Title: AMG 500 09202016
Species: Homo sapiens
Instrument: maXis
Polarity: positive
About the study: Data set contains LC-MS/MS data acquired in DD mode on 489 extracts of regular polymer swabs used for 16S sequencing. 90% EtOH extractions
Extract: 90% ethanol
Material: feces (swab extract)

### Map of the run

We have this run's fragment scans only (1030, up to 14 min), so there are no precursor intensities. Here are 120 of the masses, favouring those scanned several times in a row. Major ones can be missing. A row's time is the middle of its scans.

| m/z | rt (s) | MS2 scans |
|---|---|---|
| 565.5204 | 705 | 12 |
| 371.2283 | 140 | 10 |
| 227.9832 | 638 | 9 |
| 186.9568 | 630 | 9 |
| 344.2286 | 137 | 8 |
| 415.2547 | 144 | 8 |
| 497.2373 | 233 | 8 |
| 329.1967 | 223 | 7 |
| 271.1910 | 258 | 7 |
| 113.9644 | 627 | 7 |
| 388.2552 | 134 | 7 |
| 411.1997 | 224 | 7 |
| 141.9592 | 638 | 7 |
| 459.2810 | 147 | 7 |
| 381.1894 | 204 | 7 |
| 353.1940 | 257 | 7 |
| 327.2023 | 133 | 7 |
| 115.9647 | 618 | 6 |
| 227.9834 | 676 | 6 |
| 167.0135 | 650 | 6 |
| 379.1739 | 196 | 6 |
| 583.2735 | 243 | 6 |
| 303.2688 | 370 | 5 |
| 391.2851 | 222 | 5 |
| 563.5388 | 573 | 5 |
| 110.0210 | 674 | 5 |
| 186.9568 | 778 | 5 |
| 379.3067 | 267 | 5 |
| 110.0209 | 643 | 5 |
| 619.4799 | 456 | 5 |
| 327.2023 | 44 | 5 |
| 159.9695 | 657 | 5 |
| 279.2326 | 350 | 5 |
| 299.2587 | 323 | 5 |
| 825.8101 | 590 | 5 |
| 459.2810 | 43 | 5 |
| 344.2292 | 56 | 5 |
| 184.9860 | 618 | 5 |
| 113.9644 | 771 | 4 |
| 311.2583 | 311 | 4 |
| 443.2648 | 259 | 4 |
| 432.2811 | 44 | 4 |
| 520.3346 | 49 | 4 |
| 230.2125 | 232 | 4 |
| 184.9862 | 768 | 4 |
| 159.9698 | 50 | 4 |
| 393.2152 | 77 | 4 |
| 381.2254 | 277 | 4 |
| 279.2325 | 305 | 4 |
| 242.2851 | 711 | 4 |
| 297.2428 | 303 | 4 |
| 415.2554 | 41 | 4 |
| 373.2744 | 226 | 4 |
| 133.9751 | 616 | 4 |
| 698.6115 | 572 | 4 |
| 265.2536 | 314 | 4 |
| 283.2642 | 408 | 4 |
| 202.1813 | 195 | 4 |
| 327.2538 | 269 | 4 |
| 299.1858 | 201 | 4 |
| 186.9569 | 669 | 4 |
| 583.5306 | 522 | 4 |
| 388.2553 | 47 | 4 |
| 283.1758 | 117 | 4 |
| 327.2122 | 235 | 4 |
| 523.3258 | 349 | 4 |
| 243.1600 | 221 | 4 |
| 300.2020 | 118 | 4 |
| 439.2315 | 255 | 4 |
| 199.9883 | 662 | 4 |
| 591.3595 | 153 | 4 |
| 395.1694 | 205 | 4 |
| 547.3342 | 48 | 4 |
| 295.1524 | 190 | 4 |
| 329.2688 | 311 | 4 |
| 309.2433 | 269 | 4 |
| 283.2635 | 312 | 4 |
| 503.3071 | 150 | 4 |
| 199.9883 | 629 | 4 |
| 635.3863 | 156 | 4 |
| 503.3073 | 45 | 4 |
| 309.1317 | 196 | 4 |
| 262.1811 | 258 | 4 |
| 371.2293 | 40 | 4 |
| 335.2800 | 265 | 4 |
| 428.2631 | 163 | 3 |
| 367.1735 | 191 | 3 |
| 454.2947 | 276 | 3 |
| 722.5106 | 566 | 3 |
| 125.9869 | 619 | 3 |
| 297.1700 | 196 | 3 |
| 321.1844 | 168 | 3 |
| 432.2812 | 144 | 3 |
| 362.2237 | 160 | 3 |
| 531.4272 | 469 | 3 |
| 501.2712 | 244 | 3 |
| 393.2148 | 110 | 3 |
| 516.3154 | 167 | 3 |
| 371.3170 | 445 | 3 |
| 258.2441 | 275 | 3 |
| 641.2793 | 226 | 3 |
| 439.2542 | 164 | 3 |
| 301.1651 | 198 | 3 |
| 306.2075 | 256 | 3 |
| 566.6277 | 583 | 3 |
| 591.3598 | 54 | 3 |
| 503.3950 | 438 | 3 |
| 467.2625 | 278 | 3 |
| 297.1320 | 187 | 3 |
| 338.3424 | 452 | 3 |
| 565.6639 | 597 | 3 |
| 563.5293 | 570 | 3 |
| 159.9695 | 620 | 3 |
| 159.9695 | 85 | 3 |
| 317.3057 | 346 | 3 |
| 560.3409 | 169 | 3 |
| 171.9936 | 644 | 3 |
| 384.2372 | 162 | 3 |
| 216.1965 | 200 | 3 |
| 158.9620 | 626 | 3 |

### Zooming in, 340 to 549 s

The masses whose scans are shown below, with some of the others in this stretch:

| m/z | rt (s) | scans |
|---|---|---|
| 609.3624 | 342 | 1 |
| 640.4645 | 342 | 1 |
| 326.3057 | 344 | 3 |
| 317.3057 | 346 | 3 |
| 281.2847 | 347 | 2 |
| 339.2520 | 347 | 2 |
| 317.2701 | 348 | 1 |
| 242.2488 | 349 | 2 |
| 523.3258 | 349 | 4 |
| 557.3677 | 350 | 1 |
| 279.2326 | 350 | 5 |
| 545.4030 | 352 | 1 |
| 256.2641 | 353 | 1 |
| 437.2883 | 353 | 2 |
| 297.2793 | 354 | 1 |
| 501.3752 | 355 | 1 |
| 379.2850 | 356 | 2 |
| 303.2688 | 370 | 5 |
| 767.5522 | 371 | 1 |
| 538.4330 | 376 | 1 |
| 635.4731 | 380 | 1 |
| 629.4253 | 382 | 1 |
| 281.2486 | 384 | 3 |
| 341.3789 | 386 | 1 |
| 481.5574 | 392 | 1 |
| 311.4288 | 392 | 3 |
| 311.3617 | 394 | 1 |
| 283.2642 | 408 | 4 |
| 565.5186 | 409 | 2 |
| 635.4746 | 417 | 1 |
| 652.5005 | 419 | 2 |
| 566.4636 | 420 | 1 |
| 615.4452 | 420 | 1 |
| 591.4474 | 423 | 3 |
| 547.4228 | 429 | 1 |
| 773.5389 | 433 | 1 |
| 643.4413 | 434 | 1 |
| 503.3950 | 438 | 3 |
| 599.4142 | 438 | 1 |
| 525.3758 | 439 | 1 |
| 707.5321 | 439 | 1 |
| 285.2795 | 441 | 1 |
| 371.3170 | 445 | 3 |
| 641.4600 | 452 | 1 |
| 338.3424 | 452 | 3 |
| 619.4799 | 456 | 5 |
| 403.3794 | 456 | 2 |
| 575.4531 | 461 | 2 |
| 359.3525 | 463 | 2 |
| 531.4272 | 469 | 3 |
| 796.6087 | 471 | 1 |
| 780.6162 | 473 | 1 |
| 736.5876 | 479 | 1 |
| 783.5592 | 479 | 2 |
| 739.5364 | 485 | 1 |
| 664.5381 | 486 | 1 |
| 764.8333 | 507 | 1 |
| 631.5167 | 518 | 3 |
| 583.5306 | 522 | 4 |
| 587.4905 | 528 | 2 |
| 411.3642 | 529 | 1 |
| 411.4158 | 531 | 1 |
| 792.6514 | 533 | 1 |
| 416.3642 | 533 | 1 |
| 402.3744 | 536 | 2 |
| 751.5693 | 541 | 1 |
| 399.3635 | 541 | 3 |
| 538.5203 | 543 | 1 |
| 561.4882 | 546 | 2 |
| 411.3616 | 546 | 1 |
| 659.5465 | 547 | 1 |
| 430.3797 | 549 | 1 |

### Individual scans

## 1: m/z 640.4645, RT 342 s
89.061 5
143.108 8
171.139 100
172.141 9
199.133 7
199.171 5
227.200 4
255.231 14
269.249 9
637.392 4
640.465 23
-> Likely formula C32H62O11 ([M+NH4]+, ion C32H66NO11+). Confidence 0.92.
Peak formulas, by exact mass: 89.061 C4H9O2+; 143.108 C8H15O2+; 171.139 C10H19O2+; 199.133 C11H19O3+; 199.171 C12H23O2+; 227.200 C14H27O2+; 255.231 C16H31O2+; 269.249 C17H33O2+; 640.465 precursor
Ranked candidates for C32H62O11 [M+NH4]+: CCCCCCCC(=O)OCCOCCOCCOCCOCCOCCOCCOCCOC(=O)CCCCCCC (49%); CCCCCCCC(=O)OCCOCCOCCOCCOCCOCCOCCOCCOC(=O)C(CC)CCCC (5%); something else (46%)

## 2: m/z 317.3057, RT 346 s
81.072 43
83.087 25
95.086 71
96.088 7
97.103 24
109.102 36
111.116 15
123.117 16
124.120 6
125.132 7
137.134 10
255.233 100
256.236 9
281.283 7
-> Likely formula C19H40O3 ([M+H]+, ion C19H41O3+). Confidence 0.97.
Peak formulas, by exact mass: 83.087 C6H11+; 95.086 C7H11+; 97.103 C7H13+; 109.102 C8H13+; 111.116 C8H15+; 123.117 C9H15+; 125.132 C9H17+; 255.233 C16H31O2+; 281.283 C19H37O+ (2 H2O lost)

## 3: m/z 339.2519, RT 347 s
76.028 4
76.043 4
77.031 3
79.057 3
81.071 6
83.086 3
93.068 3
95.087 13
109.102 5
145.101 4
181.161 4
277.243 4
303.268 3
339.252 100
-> Composition C18H36NaO4+; not identified further. This ion alone may not settle the call.

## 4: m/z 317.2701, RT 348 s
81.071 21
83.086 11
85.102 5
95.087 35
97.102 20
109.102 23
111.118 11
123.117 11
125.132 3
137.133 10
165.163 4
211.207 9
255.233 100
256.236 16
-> [M+H]+ of C18H36O4; probably 2-(2-hydroxyethoxy)ethyl tetradecanoate, CCCCCCCCCCCCCC(=O)OCCOCCO or a near isomer. Confidence 0.72.
Peak formulas, by exact mass: 81.071 C6H9+; 83.086 C6H11+; 85.102 C6H13+; 97.102 C7H13+; 109.102 C8H13+; 111.118 C8H15+; 123.117 C9H15+; 137.133 C10H17+; 211.207 C14H27O+ (C4H10O3 lost); 255.233 C16H31O2+ (C2H6O2 lost)

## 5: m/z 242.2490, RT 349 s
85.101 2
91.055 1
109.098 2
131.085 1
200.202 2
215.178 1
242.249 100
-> Tentative composition C15H32NO+. This scan alone may not settle the call.

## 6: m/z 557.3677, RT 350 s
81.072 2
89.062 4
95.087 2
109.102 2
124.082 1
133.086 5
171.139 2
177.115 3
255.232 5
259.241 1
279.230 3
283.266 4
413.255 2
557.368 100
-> Tentatively CCCCCCCCCCCCCCCC(=O)OCCOCCOCCOCCOCCOCC(=O)O or a related isomer (C28H54O9, [M+Na]+). This scan alone may not settle the call. Confidence 0.69.
Peak formulas, by exact mass: 109.102 C8H13+; 133.086 C6H13O3+; 171.139 C10H19O2+; 255.232 C16H31O2+; 279.230 C16H32NaO2+; 413.255 C20H38NaO7+ (C8H16O2 lost); 557.368 precursor

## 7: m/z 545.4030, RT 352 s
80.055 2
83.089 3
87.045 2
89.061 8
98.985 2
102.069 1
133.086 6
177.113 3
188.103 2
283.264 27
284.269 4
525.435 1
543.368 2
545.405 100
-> Tentative composition C28H58NaO8+. This ion alone may not settle the call. Confidence 0.64.
Peak formulas, by exact mass: 87.045 C4H7O2+; 283.264 C18H35O2+; 545.405 precursor

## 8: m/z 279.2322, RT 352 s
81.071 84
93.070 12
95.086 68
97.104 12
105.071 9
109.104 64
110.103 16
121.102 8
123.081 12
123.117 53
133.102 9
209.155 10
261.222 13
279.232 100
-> Composition C18H31O2+; not identified further. Confidence 1.00.
Peak formulas, by exact mass: 81.071 C6H9+ (C12H22O2 lost); 93.070 C7H9+ (C11H22O2 lost); 95.086 C7H11+ (C11H20O2 lost); 105.071 C8H9+ (C10H22O2 lost); 121.102 C9H13+ (C9H18O2 lost); 123.081 C8H11O+ (C10H20O lost); 123.117 C9H15+ (C9H16O2 lost); 133.102 C10H13+ (C8H18O2 lost); 209.155 C13H21O2+ (C5H10 lost); 261.222 C18H29O+ (H2O lost); 279.232 precursor

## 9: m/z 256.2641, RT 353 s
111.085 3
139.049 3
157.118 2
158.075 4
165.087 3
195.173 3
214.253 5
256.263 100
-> Tentative composition C16H34NO+. This scan alone may not settle the call.

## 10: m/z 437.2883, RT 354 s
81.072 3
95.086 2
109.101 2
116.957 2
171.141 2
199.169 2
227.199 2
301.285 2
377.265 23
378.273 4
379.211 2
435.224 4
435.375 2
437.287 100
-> Tentative composition C23H42NaO6+. This scan alone may not settle the call.

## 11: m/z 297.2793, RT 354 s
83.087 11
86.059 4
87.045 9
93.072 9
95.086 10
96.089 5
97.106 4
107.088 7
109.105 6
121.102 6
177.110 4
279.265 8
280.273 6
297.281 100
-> Composition C19H37O2+; not identified further.

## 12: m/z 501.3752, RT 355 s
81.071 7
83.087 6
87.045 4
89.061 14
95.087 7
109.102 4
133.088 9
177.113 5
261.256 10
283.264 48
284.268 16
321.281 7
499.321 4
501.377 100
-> Fragments with one fitting formula: 109.102 C8H13+, 89.061 C4H9O2+, 87.045 C4H7O2+, 83.087 C6H11+, 81.071 C6H9+. Often a marker: 89.061 (polyethylene glycol unit); isomers are possible. Formula: undetermined. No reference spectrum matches.

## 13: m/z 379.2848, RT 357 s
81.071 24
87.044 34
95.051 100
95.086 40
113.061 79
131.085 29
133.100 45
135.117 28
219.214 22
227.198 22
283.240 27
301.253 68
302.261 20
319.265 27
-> Likely formula C23H38O4 ([M+H]+, ion C23H39O4+). Confidence 0.83.
Peak formulas, by exact mass: 81.071 C6H9+; 87.044 C4H7O2+; 95.086 C7H11+; 113.061 C6H9O2+; 135.117 C10H15+; 301.253 C21H33O+ (C2H6O3 lost); 302.261 C21H34O+•; 319.265 C21H35O2+ (C2H4O2 lost)
Ranked candidates for C23H38O4 [M+H]+: Persenone A, CCCCCC=CCC=CCCCCCC=CC(=O)CC(O)COC(C)=O (51%); something else (49%)

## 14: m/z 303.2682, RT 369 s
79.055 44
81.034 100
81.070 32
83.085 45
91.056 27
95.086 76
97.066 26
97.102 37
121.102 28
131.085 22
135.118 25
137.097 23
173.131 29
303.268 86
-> Composition C21H35O+; not identified further. Confidence 0.99.
Peak formulas, by exact mass: 79.055 C6H7+; 81.034 C5H5O+; 81.070 C6H9+; 83.085 C6H11+; 91.056 C7H7+; 95.086 C7H11+; 97.102 C7H13+; 121.102 C9H13+ (C12H22O lost); 135.118 C10H15+ (C11H20O lost); 137.097 C9H13O+ (C12H22 lost); 303.268 precursor

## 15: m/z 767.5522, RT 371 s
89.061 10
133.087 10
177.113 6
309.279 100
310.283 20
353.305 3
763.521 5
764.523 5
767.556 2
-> Tentative composition C40H79O13+. Confidence 0.57.
Peak formulas, by exact mass: 89.061 C4H9O2+; 133.087 C6H13O3+; 177.113 C8H17O4+; 309.279 C20H37O2+; 767.556 precursor
Ranked candidates for C40H78O13 [M+H]+: CCCCCCCCC=CCCCCCCCC(=O)OCCOCCOCCOCCOCCOCCOCCOCCOCCOCCOCCO (in silico) (14%); something else (86%)

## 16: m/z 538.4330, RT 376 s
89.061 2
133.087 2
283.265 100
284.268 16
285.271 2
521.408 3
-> [M+NH4]+ of C28H56O8; probably CCCCCCCCCCCCCCCC(=O)OCCOCCOCCOCCOCCOCCO or a near isomer. Confidence 0.72.
Peak formulas, by exact mass: 283.265 C18H35O2+

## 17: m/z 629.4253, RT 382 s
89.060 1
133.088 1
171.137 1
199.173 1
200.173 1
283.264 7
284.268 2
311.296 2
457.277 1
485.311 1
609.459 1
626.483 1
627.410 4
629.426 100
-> Likely formula C32H62O10 ([M+Na]+, ion C32H62NaO10+). Confidence 0.96.
Peak formulas, by exact mass: 89.060 C4H9O2+; 283.264 C18H35O2+; 311.296 C20H39O2+; 457.277 C22H42NaO8+ (C10H20O2 lost); 485.311 C24H46NaO8+ (C8H16O2 lost); 629.426 precursor
Ranked candidates for C32H62O10 [M+Na]+: CCCCCCCCCC(=O)OCCOCCOCCOCCOCCOCCOCCOC(=O)CCCCCCC (49%); CCCCCCCCCC(=O)OCCOCCOCCOCCOCCOCCOCCOC(=O)C(CC)CCCC (21%); something else (30%)

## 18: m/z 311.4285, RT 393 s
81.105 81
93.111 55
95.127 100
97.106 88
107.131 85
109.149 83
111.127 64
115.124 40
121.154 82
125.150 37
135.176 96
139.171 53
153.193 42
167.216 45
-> Formula: undetermined. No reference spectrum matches.

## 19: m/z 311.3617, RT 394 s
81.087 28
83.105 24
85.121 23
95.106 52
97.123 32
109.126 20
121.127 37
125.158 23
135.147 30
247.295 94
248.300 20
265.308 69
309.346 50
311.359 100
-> Formula: undetermined. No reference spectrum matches.

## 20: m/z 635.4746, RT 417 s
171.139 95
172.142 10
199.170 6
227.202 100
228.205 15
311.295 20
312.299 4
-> Tentatively CCCCCCCCCCCC(=O)OCCOCCOCCOCCOCCOCCOCCOC(=O)CCCCCCC or a related isomer (C34H66O10, [M+H]+). Confidence 0.69.
Peak formulas, by exact mass: 171.139 C10H19O2+; 199.170 C12H23O2+; 227.202 C14H27O2+; 311.295 C20H39O2+

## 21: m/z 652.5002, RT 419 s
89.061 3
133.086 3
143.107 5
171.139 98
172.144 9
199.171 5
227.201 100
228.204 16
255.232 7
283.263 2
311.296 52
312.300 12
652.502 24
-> Comes out with scan 20, and together they fit one molecule, C34H66O10, as [M+H]+ there and [M+NH4]+ here. Tentatively CCCCCCCCCCCC(=O)OCCOCCOCCOCCOCCOCCOCCOC(=O)CCCCCCC or a related isomer (C34H66O10, [M+NH4]+). Confidence 0.66.
Peak formulas, by exact mass: 143.107 C8H15O2+; 171.139 C10H19O2+; 199.171 C12H23O2+; 227.201 C14H27O2+; 255.232 C16H31O2+; 311.296 C20H39O2+; 652.502 precursor

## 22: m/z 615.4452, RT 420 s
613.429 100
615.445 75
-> Tentative composition C32H64NaO9+. This ion alone may not settle the call.

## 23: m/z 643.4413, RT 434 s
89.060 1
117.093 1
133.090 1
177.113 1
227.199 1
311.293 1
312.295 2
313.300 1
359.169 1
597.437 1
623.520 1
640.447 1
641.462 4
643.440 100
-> Tentative composition C33H64NaO10+. This ion alone may not settle the call.

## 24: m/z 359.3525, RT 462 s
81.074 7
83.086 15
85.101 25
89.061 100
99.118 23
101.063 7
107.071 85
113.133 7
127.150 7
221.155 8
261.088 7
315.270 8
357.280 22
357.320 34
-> Likely formula C22H46O3 ([M+H]+, ion C22H47O3+). Confidence 0.93.
Peak formulas, by exact mass: 83.086 C6H11+; 85.101 C6H13+; 99.118 C7H15+; 107.071 C4H11O3+; 113.133 C8H17+
Ranked candidates for C22H46O3 [M+H]+: 2-(2-octadecoxyethoxy)ethanol, CCCCCCCCCCCCCCCCCCOCCOCCO (42%); 2-[2-(16-methylheptadecoxy)ethoxy]ethanol, CC(C)CCCCCCCCCCCCCCCOCCOCCO (6%); something else (52%)

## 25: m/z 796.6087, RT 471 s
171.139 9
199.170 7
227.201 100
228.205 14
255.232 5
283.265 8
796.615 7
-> Likely formula C42H82O12 ([M+NH4]+, ion C42H86NO12+). Confidence 0.95.
Peak formulas, by exact mass: 171.139 C10H19O2+; 199.170 C12H23O2+; 227.201 C14H27O2+; 255.232 C16H31O2+; 283.265 C18H35O2+; 796.615 precursor
Ranked candidates for C42H82O12 [M+NH4]+: CCCCCCCCCCCC(=O)OCCOCCOCCOCCOCCOCCOCCOCCOCCOC(=O)CCCCCCCCCCC (44%); CCCCCCCCCCCCCC(=O)OCCOCCOCCOCCOCCOCCOCCOCCOCCOC(=O)CCCCCCCCC (in silico) (6%); something else (50%)

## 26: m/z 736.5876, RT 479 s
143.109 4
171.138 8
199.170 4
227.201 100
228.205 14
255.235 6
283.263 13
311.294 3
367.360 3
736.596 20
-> Formula candidates: C47H78NO5+ 0.48. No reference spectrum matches.

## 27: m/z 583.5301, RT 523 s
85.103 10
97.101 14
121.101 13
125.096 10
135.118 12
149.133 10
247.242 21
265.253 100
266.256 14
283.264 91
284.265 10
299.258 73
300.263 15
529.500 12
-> Likely formula C36H70O5 ([M+H]+, ion C36H71O5+). Confidence 0.95.
Peak formulas, by exact mass: 97.101 C7H13+; 121.101 C9H13+; 125.096 C8H13O+; 135.118 C10H15+; 149.133 C11H17+; 247.242 C18H31+; 265.253 C18H33O+; 283.264 C18H35O2+; 299.258 C18H35O3+; 529.500 C36H65O2+ (3 H2O lost)
Ranked candidates for C36H70O5 [M+H]+: 12-(12-hydroxyoctadecanoyloxy)octadecanoic acid, CCCCCCC(O)CCCCCCCCCCC(=O)OC(CCCCCC)CCCCCCCCCCC(=O)O (13%); 12-(7-hydroxyoctadecanoyloxy)octadecanoic acid, CCCCCCCCCCCC(O)CCCCCC(=O)OC(CCCCCC)CCCCCCCCCCC(=O)O (6%); something else (81%)

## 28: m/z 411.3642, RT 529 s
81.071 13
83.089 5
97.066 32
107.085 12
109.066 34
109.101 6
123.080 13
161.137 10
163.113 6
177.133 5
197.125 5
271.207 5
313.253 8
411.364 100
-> Likely formula C29H46O ([M+H]+, ion C29H47O+). Confidence 0.93.
Peak formulas, by exact mass: 81.071 C6H9+; 97.066 C6H9O+; 107.085 C8H11+; 109.066 C7H9O+; 109.101 C8H13+; 123.080 C8H11O+; 163.113 C11H15O+; 271.207 C19H27O+ (C10H20 lost); 313.253 C22H33O+ (C7H14 lost); 411.364 precursor
Ranked candidates for C29H46O [M+H]+: Stigmasta-4,22-dien-3-one, CCC(C=CC(C)C1CCC2C3CCC4=CC(=O)CCC4(C)C3CCC12C)C(C)C (21%); C=C(CCC(C)C1CCC2C3CCC4=CC(=O)CCC4(C)C3CCC12C)C(C)CC (3%); something else (76%)

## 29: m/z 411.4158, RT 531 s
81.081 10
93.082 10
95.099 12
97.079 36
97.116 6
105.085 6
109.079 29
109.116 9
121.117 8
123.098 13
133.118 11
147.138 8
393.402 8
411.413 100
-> Fragments with one fitting formula: 147.138 C8H19O2+. Formula: undetermined. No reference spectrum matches.

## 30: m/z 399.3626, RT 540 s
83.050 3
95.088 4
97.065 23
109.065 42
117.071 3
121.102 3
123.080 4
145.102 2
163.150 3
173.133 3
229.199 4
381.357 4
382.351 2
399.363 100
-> Likely formula C28H46O ([M+H]+, ion C28H47O+). Confidence 0.99. Class: Steroids and steroid derivatives.
Peak formulas, by exact mass: 83.050 C5H7O+; 97.065 C6H9O+; 109.065 C7H9O+; 117.071 C9H9+; 121.102 C9H13+; 123.080 C8H11O+; 145.102 C11H13+; 163.150 C12H19+; 173.133 C13H17+; 399.363 precursor
Ranked candidates for C28H46O [M+H]+: campest-4-en-3-one, CC(C)C(C)CCC(C)C1CCC2C3CCC4=CC(=O)CCC4(C)C3CCC12C (23%); CCC(C)CCCC(C)C1CCC2C3CCC4=CC(=O)CCC4(C)C3CCC12C (14%); CC(C)CCCC(C)C1CCC2C3C(C)CC4=CC(=O)CCC4(C)C3CCC12C (7%); CCC(CCCC1CCC2C3CCC4=CC(=O)CCC4(C)C3CCC12C)C(C)C (5%); CC(C)CCCC(C)C1CCC2(C)C3CCC4=CC(=O)CCC4(C)C3CCC12C (3%); something else (48%)

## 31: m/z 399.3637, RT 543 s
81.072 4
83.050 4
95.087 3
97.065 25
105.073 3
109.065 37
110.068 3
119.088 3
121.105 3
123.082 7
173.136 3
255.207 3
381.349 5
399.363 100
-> Likely formula C28H46O ([M+H]+, ion C28H47O+). This scan alone may not settle the call. Confidence 0.72.
Peak formulas, by exact mass: 83.050 C5H7O+; 95.087 C7H11+; 97.065 C6H9O+; 109.065 C7H9O+; 399.363 precursor
Ranked candidates for C28H46O [M+H]+: CCC(C)CCCC(C)C1CCC2C3CCC4=CC(=O)CCC4(C)C3CCC12C (28%); campest-4-en-3-one, CC(C)C(C)CCC(C)C1CCC2C3CCC4=CC(=O)CCC4(C)C3CCC12C (10%); CC(C)CCCC(C)C1CCC2C3C(C)CC4=CC(=O)CCC4(C)C3CCC12C (5%); CCC(CCCC(C)C)C1CCC2C3CCC4=CC(=O)CCC4(C)C3CCC12C (3%); something else (54%)

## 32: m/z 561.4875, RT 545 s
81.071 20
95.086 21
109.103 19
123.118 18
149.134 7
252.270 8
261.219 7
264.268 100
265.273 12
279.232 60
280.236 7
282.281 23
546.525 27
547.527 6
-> Tentative composition C36H65O4+. This scan alone may not settle the call. Some main peaks are unassigned, so the spectrum may be mixed.

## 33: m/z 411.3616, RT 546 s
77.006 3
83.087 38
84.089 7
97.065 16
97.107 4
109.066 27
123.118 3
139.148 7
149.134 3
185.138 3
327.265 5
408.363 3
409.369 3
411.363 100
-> Tentative composition C29H47O+. Confidence 0.80. Class: Steroids and steroid derivatives.
Peak formulas, by exact mass: 83.087 C6H11+; 97.065 C6H9O+; 109.066 C7H9O+; 123.118 C9H15+; 139.148 C10H19+; 411.363 precursor
Ranked candidates for C29H46O [M+H]+: Stigmasta-4,22-dien-3-one, CCC(C=CC(C)C1CCC2C3CCC4=CC(=O)CCC4(C)C3CCC12C)C(C)C (15%); CC(C)=C(C)CCC(C)C1CCC2C3C(C)CC4=CC(=O)CCC4(C)C3CCC12C (6%); CCC(=CCC(C)C)C(C)C1CCC2C3CCC4=CC(=O)CCC4(C)C3CCC12C (6%); CC=C(CCC(C)C1CCC2C3CCC4=CC(=O)CCC4(C)C3CCC12C)C(C)C (4%); C=C(CCC(C)C1CCC2C3CCC4=CC(=O)CCC4(C)C3CCC12C)C(C)(C)C (4%); something else (65%)

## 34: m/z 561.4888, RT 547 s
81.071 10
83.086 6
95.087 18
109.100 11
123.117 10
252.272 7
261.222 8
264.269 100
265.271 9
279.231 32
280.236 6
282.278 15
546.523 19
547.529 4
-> Tentative composition C36H65O4+. This scan alone may not settle the call. Some main peaks are unassigned, so the spectrum may be mixed.

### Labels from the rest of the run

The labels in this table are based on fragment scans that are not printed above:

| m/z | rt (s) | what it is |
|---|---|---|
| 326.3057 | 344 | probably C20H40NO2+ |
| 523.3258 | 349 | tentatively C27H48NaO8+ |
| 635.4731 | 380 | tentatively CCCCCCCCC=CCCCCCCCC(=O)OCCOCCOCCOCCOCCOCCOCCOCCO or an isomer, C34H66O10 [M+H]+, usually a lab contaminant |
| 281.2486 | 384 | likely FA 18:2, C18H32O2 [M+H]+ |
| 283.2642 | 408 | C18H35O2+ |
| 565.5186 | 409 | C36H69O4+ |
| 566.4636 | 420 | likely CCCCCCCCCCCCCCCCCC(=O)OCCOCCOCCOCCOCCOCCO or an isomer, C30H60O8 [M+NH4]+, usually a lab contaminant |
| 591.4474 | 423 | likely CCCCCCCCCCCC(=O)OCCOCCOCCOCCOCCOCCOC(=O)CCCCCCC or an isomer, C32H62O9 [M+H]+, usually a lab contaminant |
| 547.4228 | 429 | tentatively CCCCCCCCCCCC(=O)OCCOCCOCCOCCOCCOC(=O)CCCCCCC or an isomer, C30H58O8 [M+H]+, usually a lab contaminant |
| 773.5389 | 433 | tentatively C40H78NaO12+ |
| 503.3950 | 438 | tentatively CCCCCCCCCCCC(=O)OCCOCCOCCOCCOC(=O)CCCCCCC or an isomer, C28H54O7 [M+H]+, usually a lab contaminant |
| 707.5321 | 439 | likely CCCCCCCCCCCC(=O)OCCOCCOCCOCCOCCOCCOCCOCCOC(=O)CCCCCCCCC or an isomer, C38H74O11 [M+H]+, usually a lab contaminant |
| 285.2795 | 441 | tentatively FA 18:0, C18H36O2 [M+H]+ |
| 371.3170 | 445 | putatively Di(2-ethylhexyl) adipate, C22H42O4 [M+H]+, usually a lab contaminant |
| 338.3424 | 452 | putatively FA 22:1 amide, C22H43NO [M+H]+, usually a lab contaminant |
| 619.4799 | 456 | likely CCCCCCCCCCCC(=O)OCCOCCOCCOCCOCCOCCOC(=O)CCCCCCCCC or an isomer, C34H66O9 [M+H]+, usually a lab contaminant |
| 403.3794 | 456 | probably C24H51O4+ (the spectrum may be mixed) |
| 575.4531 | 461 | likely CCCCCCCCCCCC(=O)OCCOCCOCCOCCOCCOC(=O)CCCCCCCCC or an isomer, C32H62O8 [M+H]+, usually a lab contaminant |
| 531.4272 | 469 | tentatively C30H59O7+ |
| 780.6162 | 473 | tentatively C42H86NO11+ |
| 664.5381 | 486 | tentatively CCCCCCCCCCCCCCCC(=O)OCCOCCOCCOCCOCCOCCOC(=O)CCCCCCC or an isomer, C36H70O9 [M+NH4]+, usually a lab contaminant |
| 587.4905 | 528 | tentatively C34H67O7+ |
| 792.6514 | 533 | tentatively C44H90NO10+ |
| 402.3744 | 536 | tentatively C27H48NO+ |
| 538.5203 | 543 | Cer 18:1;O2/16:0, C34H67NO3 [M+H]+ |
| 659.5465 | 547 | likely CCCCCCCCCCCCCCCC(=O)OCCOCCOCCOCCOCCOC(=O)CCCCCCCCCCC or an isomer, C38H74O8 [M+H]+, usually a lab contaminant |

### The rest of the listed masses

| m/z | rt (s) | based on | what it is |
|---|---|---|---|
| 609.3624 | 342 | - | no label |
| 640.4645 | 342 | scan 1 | probably C32H62O11 [M+NH4]+ |
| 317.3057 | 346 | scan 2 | probably C19H40O3 [M+H]+ |
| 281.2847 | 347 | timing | probably [M+H-2H2O]+ of the molecule that gives 317.3057 (C19H40O3) |
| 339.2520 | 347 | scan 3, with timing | probably [M+Na]+ of the molecule that gives 317.2701 (likely 2-(2-hydroxyethoxy)ethyl tetradecanoate or an isomer), usually a lab contaminant |
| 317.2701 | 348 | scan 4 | likely 2-(2-hydroxyethoxy)ethyl tetradecanoate or an isomer, C18H36O4 [M+H]+, usually a lab contaminant |
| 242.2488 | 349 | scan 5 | tentatively C15H32NO+ |
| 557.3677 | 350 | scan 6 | tentatively CCCCCCCCCCCCCCCC(=O)OCCOCCOCCOCCOCCOCC(=O)O or an isomer, C28H54O9 [M+Na]+, usually a lab contaminant |
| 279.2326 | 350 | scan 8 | C18H31O2+ |
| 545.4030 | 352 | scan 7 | tentatively C28H58NaO8+ |
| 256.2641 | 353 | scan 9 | tentatively C16H34NO+ |
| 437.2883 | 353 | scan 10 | tentatively C23H42NaO6+ |
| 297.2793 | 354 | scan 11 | probably C19H37O2+ |
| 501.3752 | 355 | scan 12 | no label |
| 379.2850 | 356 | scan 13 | probably C23H38O4 [M+H]+ |
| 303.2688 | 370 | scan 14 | C21H35O+ |
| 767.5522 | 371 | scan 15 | tentatively C40H79O13+ |
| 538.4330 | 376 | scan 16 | likely CCCCCCCCCCCCCCCC(=O)OCCOCCOCCOCCOCCOCCO or an isomer, C28H56O8 [M+NH4]+, usually a lab contaminant |
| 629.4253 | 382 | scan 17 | probably C32H62O10 [M+Na]+ |
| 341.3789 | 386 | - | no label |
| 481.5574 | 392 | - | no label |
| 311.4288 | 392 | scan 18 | no label |
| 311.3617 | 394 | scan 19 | no label |
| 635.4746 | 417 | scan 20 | tentatively CCCCCCCCCCCC(=O)OCCOCCOCCOCCOCCOCCOCCOC(=O)CCCCCCC or an isomer, C34H66O10 [M+H]+, usually a lab contaminant |
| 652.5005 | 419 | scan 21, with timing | probably [M+NH4]+ of the molecule that gives 635.4746 (C34H66O10), usually a lab contaminant |
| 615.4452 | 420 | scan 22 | tentatively C32H64NaO9+ |
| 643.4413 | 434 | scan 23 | tentatively C33H64NaO10+ |
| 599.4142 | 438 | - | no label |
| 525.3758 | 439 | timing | probably [M+Na]+ of the molecule that gives 503.3950 (tentatively CCCCCCCCCCCC(=O)OCCOCCOCCOCCOC(=O)CCCCCCC or an isomer), usually a lab contaminant |
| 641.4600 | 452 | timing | probably [M+Na]+ of the molecule that gives 619.4799 (C34H66O9), usually a lab contaminant |
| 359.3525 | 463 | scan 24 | probably C22H46O3 [M+H]+ |
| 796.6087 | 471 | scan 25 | probably C42H82O12 [M+NH4]+ |
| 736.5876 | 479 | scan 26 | no label |
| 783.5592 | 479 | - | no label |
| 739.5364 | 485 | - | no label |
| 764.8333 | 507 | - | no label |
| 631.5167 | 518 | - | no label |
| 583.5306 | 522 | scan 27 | probably C36H70O5 [M+H]+ |
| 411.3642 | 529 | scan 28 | probably C29H46O [M+H]+ |
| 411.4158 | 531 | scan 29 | no label |
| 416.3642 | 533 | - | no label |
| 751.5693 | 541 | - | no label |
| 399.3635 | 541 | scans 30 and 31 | probably C28H46O [M+H]+ |
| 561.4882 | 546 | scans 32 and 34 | tentatively C36H65O4+ (the spectrum may be mixed) |
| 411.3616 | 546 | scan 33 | tentatively C29H47O+ |
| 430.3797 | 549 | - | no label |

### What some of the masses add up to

- At 346 s, 2 masses probably come from one molecule, C19H40O3: 317.3057 [M+H]+ and 281.2847 [M+H-2H2O]+.
- At 348 s, 2 masses probably come from one molecule, likely 2-(2-hydroxyethoxy)ethyl tetradecanoate or an isomer (C18H36O4), usually a lab contaminant: 317.2701 [M+H]+ and 339.2520 [M+Na]+.
- At 417 s, 2 masses probably come from one molecule, tentatively CCCCCCCCCCCC(=O)OCCOCCOCCOCCOCCOCCOCCOC(=O)CCCCCCC or an isomer (C34H66O10), usually a lab contaminant: 635.4746 [M+H]+ and 652.5005 [M+NH4]+.
- At 438 s, 2 masses probably come from one molecule, tentatively CCCCCCCCCCCC(=O)OCCOCCOCCOCCOC(=O)CCCCCCC or an isomer (C28H54O7), usually a lab contaminant: 503.3950 [M+H]+ and 525.3758 [M+Na]+.
- At 456 s, 2 masses probably come from one molecule, likely CCCCCCCCCCCC(=O)OCCOCCOCCOCCOCCOCCOC(=O)CCCCCCCCC or an isomer (C34H66O9), usually a lab contaminant: 619.4799 [M+H]+ and 641.4600 [M+Na]+.